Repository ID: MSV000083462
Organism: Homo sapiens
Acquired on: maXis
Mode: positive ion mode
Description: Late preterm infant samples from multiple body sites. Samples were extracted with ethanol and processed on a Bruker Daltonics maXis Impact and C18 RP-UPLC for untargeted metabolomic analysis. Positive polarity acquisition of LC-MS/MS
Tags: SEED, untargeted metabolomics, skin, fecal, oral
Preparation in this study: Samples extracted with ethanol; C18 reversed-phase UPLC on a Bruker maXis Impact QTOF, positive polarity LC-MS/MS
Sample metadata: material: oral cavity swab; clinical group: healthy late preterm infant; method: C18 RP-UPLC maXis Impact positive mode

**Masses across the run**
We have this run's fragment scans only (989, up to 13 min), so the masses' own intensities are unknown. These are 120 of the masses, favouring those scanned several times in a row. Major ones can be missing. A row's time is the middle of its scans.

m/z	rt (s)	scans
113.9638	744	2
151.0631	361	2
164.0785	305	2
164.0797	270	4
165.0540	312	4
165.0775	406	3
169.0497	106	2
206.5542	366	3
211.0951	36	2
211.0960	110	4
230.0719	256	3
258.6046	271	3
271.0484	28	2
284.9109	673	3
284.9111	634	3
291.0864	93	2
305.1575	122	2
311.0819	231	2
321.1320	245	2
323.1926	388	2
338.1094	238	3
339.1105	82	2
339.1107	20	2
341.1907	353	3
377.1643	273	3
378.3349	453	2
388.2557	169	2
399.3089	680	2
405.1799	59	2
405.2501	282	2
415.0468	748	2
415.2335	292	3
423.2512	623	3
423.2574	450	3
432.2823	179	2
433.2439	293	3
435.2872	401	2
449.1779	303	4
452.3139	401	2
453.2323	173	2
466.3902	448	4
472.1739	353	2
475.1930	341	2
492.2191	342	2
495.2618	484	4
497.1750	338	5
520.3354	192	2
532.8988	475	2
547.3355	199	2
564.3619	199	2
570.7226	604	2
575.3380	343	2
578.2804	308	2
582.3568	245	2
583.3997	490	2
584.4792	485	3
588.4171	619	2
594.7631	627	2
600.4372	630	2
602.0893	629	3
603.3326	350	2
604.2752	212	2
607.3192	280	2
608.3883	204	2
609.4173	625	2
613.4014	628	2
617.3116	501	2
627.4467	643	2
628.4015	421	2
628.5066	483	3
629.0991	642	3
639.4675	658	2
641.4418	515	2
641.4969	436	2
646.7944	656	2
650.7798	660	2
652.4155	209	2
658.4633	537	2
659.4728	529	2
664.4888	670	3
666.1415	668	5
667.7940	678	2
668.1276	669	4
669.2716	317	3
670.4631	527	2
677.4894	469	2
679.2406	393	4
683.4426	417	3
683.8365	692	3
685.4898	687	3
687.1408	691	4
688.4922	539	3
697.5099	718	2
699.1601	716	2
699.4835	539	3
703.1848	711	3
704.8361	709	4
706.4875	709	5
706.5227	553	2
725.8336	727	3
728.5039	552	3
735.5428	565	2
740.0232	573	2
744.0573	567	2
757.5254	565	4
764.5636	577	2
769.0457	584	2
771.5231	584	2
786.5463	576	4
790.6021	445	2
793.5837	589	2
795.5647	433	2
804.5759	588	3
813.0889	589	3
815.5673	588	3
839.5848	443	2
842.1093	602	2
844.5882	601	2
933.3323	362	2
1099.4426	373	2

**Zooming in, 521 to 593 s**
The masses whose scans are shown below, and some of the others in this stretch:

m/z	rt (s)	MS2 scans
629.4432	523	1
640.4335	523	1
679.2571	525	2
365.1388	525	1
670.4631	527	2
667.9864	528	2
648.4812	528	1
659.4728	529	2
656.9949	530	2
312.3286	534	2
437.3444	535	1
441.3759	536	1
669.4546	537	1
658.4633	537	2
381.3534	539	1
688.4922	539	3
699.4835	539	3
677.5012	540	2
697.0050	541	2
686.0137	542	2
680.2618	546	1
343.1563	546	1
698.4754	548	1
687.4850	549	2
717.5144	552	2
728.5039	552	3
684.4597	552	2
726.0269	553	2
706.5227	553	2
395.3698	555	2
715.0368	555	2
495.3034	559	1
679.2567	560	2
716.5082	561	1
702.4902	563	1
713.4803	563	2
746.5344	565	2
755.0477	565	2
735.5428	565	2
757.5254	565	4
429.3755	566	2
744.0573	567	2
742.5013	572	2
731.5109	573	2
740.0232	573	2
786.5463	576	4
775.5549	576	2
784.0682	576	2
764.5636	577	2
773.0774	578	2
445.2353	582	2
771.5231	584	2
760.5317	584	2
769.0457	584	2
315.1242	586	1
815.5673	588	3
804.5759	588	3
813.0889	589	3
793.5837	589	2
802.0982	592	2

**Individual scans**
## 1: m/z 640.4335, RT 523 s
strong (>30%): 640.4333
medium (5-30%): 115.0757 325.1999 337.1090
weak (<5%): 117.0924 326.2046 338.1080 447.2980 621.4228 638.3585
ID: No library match. Formula candidates: C35H63NO7P+ 0.19.

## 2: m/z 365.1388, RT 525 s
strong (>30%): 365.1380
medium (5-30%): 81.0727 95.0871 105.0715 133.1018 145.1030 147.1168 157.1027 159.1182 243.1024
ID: Tentative composition C22H21O5+.
Annotated peaks: m/z 365.1380 precursor; m/z 243.1024 C15H15O3+ (loss of C7H6O2); m/z 159.1182 C12H15+; m/z 157.1027 C12H13+; m/z 147.1168 C11H15+; m/z 145.1030 C11H13+; m/z 133.1018 C10H13+; m/z 105.0715 C8H9+; m/z 95.0871 C7H11+

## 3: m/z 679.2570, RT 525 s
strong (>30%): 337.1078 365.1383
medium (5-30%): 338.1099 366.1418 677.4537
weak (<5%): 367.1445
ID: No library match. Formula candidates: C33H43O15+ 0.25; C40H39O10+ 0.09.

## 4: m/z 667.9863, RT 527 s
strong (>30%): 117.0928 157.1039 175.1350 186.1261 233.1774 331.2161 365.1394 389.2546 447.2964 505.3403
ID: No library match. Formula: undetermined. By mass alone: 117.0928 C6H13O2+.

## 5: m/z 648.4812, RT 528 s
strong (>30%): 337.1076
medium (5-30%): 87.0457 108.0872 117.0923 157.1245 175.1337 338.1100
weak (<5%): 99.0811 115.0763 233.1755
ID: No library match. Formula: undetermined. By mass alone: 157.1245 C9H17O2+, 87.0457 C4H7O2+.

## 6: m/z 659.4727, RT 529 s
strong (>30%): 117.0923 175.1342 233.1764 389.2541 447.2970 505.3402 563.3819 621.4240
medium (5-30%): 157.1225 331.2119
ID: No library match. Formula candidates: C36H67O10+ 0.30.

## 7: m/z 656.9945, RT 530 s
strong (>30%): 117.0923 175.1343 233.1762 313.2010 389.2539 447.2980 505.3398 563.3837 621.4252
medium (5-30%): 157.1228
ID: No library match. Formula: undetermined.

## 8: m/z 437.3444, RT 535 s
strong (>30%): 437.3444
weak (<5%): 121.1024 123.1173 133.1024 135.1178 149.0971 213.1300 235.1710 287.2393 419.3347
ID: Tentative composition C30H45O2+.
Annotated peaks: m/z 437.3444 precursor; m/z 419.3347 C30H43O+ (loss of H2O); m/z 287.2393 C20H31O+ (loss of C10H14O); m/z 235.1710 C15H23O2+; m/z 213.1300 C15H17O+; m/z 149.0971 C10H13O+; m/z 135.1178 C10H15+; m/z 133.1024 C10H13+; m/z 123.1173 C9H15+; m/z 121.1024 C9H13+

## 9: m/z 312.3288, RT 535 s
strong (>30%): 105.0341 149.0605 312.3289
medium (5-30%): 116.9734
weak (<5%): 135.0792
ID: Ion formula C20H42NO+; adduct and structure open. A better scan would help confirm this. Some main peaks are unassigned, so the spectrum may be mixed.

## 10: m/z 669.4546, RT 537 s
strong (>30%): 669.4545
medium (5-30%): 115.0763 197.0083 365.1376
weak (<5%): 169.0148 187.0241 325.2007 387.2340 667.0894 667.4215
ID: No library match. Formula candidates: C37H66O8P+ 0.09.

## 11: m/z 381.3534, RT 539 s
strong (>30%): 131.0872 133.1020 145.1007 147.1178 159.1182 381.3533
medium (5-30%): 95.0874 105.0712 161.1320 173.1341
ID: Likely formula C28H48O2 ([M+H-2H2O]+, ion C28H45+).
Annotated peaks: m/z 381.3533 precursor; m/z 173.1341 C13H17+; m/z 161.1320 C12H17+; m/z 159.1182 C12H15+; m/z 147.1178 C11H15+; m/z 145.1007 C11H13+; m/z 133.1020 C10H13+; m/z 131.0872 C10H11+; m/z 105.0712 C8H9+; m/z 95.0874 C7H11+

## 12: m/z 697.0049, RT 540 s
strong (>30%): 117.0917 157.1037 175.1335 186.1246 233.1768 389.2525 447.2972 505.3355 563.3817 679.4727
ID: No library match. Formula: undetermined.

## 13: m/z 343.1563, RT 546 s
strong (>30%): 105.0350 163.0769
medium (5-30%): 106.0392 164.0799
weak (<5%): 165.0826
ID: Tentatively Di(propylene glycol) dibenzoate, CC(COCC(C)OC(=O)c1ccccc1)OC(=O)c1ccccc1 (C20H22O5, [M+H]+). Class: Benzene and substituted derivatives.
Annotated peaks: m/z 163.0769 C10H11O2+ (loss of C10H12O3); m/z 105.0350 C7H5O+
Structure candidates for C20H22O5 [M+H]+, most likely first: 0.61 Di(propylene glycol) dibenzoate, CC(COCC(C)OC(=O)c1ccccc1)OC(=O)c1ccccc1; 0.11 2-(2-benzoyloxypropoxy)propyl benzoate, CC(COC(=O)c1ccccc1)OCC(C)OC(=O)c1ccccc1; 0.10 3-(3-benzoyloxypropoxy)propyl benzoate, O=C(OCCCOCCCOC(=O)c1ccccc1)c1ccccc1; 0.09 2-(1-benzoyloxypropan-2-yloxy)propyl benzoate, CC(COC(=O)c1ccccc1)OC(C)COC(=O)c1ccccc1; 0.09 none of these

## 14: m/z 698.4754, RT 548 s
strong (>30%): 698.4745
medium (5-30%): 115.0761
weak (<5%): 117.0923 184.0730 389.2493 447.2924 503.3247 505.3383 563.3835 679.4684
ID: Tentatively the lipid PC 30:4 (C38H68NO8P, [M+H]+). A better scan would help confirm this.
Annotated peaks: m/z 698.4745 precursor; m/z 563.3835 C33H56O5P+ (loss of C5H13NO3); m/z 184.0730 C5H15NO4P+; m/z 117.0923 C6H13O2+; m/z 115.0761 C6H11O2+

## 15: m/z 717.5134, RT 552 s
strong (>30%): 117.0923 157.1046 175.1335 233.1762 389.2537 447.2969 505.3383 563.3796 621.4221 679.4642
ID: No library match. Formula: undetermined.

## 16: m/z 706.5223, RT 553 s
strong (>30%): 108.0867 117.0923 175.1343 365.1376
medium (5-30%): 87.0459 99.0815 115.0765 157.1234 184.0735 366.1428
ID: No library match. Formula: undetermined. By mass alone: 87.0459 C4H7O2+.

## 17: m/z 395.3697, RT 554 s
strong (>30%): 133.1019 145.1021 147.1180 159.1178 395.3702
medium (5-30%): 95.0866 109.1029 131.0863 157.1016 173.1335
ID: Tentative composition C29H47+.
Annotated peaks: m/z 395.3702 precursor; m/z 173.1335 C13H17+; m/z 159.1178 C12H15+; m/z 157.1016 C12H13+; m/z 147.1180 C11H15+; m/z 145.1021 C11H13+; m/z 133.1019 C10H13+; m/z 131.0863 C10H11+; m/z 109.1029 C8H13+; m/z 95.0866 C7H11+
Structure candidates, most likely first: 0.19 Ikshusterol, CCC(CCC(C)C1CCC2C3C(O)C=C4CC(O)CCC4(C)C3CCC12C)C(C)C as [M+H-2H2O]+; 0.04 Stigmast-4-ene-3,6-diol, CCC(CCC(C)C1CCC2C3CC(O)C4=CC(O)CCC4(C)C3CCC12C)C(C)C as [M+H-2H2O]+; 0.04 CCC(CCC(C)C1CCC2C3C=CC4=CC=CCC4(C)C3CCC12C)C(C)C as [M+H]+; 0.73 none of these

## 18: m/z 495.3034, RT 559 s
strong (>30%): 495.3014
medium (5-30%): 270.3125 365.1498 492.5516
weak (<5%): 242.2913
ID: Ion formula C29H45NaO3P+; adduct and structure open. This ion alone may not settle the call.

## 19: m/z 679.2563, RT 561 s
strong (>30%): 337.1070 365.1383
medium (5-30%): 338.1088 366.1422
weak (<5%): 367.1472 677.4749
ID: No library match. Formula candidates: C33H43O15+ 0.23; C31H44NaO15+ 0.10; C28H43N2O17+ 0.09.

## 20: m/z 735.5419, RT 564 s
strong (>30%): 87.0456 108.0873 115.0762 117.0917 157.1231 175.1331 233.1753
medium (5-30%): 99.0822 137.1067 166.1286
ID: Tentative composition C42H76N2O6P+. A better scan would help confirm this.
Annotated peaks: m/z 175.1331 C9H19O3+; m/z 157.1231 C9H17O2+; m/z 137.1067 C8H13N2+; m/z 117.0917 C6H13O2+; m/z 115.0762 C6H11O2+; m/z 99.0822 C6H11O+; m/z 87.0456 C4H7O2+

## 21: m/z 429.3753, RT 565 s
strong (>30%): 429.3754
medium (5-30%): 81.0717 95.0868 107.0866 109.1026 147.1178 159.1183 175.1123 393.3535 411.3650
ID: Tentatively CCC(CCC(C)C1CCC2C3C(=O)C=C4CC(O)CCC4(C)C3CCC12C)C(C)C or a related isomer (C29H48O2, [M+H]+).
Annotated peaks: m/z 429.3754 precursor; m/z 411.3650 C29H47O+ (loss of H2O); m/z 393.3535 C29H45+ (loss of 2 H2O); m/z 175.1123 C12H15O+; m/z 159.1183 C12H15+; m/z 147.1178 C11H15+; m/z 109.1026 C8H13+; m/z 107.0866 C8H11+; m/z 95.0868 C7H11+; m/z 81.0717 C6H9+
Structure candidates for C29H48O2 [M+H]+, most likely first: 0.24 CCC(CCC(C)C1CCC2C3C(=O)C=C4CC(O)CCC4(C)C3CCC12C)C(C)C; 0.10 6alpha-hydroxystigmast-4-en-3-one, CCC(CCC(C)C1CCC2C3CC(O)C4=CC(=O)CCC4(C)C3CCC12C)C(C)C; 0.05 CCC(CCC(C)C1CCC2C3C(C=O)=C4CC(O)CCC4(C)C3CCC12C)C(C)C; 0.61 none of these

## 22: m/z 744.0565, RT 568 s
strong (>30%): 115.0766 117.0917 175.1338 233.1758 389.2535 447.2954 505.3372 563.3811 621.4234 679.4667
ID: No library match. Formula: undetermined.

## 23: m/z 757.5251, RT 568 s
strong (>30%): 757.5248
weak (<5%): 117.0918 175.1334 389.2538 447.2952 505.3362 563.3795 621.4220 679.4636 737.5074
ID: Tentative composition C42H75N2NaO6P+. This ion alone may not settle the call.
Annotated peaks: m/z 757.5248 precursor; m/z 175.1334 C9H19O3+; m/z 117.0918 C6H13O2+

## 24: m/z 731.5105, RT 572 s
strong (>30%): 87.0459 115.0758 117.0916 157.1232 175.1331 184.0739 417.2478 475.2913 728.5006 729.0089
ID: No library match. Formula: undetermined. By mass alone: 87.0459 C4H7O2+.

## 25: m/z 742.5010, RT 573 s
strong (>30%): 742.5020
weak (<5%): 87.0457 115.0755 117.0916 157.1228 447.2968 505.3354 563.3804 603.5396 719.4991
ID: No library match. Formula candidates: C40H73NO9P+ 0.21. By mass alone: 87.0457 C4H7O2+.

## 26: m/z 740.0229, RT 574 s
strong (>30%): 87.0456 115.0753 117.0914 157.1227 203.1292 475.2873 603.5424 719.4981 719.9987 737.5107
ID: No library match. Formula: undetermined. By mass alone: 87.0456 C4H7O2+.

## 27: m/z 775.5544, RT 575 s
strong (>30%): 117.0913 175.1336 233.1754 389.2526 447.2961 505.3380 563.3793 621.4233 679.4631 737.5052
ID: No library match. Formula: undetermined.

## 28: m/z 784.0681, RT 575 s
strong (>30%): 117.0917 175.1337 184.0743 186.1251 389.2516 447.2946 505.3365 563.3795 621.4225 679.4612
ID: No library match. Formula: undetermined.

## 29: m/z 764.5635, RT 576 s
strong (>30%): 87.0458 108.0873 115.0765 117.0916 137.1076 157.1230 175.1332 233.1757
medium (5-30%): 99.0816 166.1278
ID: Tentative composition C44H79NO7P+. A better scan would help confirm this.
Annotated peaks: m/z 233.1757 C12H25O4+; m/z 175.1332 C9H19O3+; m/z 157.1230 C9H17O2+; m/z 117.0916 C6H13O2+; m/z 115.0765 C6H11O2+; m/z 99.0816 C6H11O+; m/z 87.0458 C4H7O2+

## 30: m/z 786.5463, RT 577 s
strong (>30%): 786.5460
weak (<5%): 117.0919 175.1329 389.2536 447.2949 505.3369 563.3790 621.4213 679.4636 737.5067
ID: Tentative composition C44H78NNaO7P+. This ion alone may not settle the call.
Annotated peaks: m/z 786.5460 precursor; m/z 621.4213 C34H63NaO6P+ (loss of C10H15NO); m/z 175.1329 C9H19O3+; m/z 117.0919 C6H13O2+

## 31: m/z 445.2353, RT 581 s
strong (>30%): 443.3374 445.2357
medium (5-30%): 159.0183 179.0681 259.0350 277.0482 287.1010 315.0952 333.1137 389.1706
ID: Tentative composition C20H39NaO7P+.

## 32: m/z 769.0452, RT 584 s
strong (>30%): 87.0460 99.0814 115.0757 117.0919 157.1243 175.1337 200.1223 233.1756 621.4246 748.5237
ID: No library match. Formula: undetermined. By mass alone: 157.1243 C9H17O2+, 87.0460 C4H7O2+.

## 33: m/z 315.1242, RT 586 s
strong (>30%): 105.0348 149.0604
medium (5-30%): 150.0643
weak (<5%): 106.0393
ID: [M+H]+ of C18H18O5; probably Diethylene glycol dibenzoate, O=C(OCCOCCOC(=O)c1ccccc1)c1ccccc1 or a near isomer.
Annotated peaks: m/z 149.0604 C9H9O2+ (loss of C9H10O3); m/z 105.0348 C7H5O+
Structure candidates for C18H18O5 [M+H]+, most likely first: 0.45 Diethylene glycol dibenzoate, O=C(OCCOCCOC(=O)c1ccccc1)c1ccccc1; 0.55 none of these

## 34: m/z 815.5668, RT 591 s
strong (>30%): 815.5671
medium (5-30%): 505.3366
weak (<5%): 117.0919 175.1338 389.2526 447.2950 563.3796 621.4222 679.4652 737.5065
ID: Tentative composition C46H81NaO8P+. This ion alone may not settle the call.
Annotated peaks: m/z 815.5671 precursor; m/z 737.5065 C40H75NaO8P+ (loss of C6H6); m/z 563.3796 C31H57NaO5P+; m/z 175.1338 C9H19O3+; m/z 117.0919 C6H13O2+

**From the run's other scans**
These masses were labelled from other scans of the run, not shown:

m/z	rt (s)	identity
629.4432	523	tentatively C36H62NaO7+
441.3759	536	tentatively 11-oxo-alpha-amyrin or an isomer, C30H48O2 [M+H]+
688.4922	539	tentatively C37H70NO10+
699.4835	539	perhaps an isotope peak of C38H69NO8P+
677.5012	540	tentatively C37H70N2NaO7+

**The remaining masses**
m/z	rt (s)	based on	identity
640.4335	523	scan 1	unassigned
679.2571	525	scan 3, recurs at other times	unassigned (perhaps background, or a peak's tail)
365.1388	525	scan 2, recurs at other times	tentatively C22H21O5+ (perhaps background, or a peak's tail)
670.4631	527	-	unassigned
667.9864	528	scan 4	unassigned
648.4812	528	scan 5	unassigned
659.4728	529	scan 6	unassigned
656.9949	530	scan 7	unassigned
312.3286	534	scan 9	probably C20H42NO+ (the spectrum may be mixed)
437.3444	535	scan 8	tentatively C30H45O2+
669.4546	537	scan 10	unassigned
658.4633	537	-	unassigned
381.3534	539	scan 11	probably C28H48O2 [M+H-2H2O]+
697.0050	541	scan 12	unassigned
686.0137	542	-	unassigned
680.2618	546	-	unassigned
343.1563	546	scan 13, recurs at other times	tentatively Di(propylene glycol) dibenzoate, C20H22O5 [M+H]+, usually a lab contaminant (perhaps background, or a peak's tail)
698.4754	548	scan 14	tentatively PC 30:4, C38H68NO8P [M+H]+
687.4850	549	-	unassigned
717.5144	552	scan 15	unassigned
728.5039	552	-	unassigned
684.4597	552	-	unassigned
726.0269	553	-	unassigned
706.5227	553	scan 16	unassigned
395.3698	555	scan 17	tentatively C29H47+
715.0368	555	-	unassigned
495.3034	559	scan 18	probably C29H45NaO3P+
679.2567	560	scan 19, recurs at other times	unassigned (perhaps background, or a peak's tail)
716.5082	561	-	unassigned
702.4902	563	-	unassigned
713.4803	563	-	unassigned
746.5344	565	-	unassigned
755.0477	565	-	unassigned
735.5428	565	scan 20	tentatively C42H76N2O6P+
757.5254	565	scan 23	tentatively C42H75N2NaO6P+
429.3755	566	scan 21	tentatively CCC(CCC(C)C1CCC2C3C(=O)C=C4CC(O)CCC4(C)C3CCC12C)C(C)C or an isomer, C29H48O2 [M+H]+
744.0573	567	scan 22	unassigned
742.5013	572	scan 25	unassigned
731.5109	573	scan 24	unassigned
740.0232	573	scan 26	unassigned
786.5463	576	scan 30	tentatively C44H78NNaO7P+
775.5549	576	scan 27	unassigned
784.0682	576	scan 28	unassigned
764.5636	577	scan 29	tentatively C44H79NO7P+
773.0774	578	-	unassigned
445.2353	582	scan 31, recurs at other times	tentatively C20H39NaO7P+ (perhaps background, or a peak's tail)
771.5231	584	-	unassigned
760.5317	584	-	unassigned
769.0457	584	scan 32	unassigned
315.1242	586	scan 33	likely Diethylene glycol dibenzoate or an isomer, C18H18O5 [M+H]+, usually a lab contaminant
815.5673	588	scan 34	tentatively C46H81NaO8P+
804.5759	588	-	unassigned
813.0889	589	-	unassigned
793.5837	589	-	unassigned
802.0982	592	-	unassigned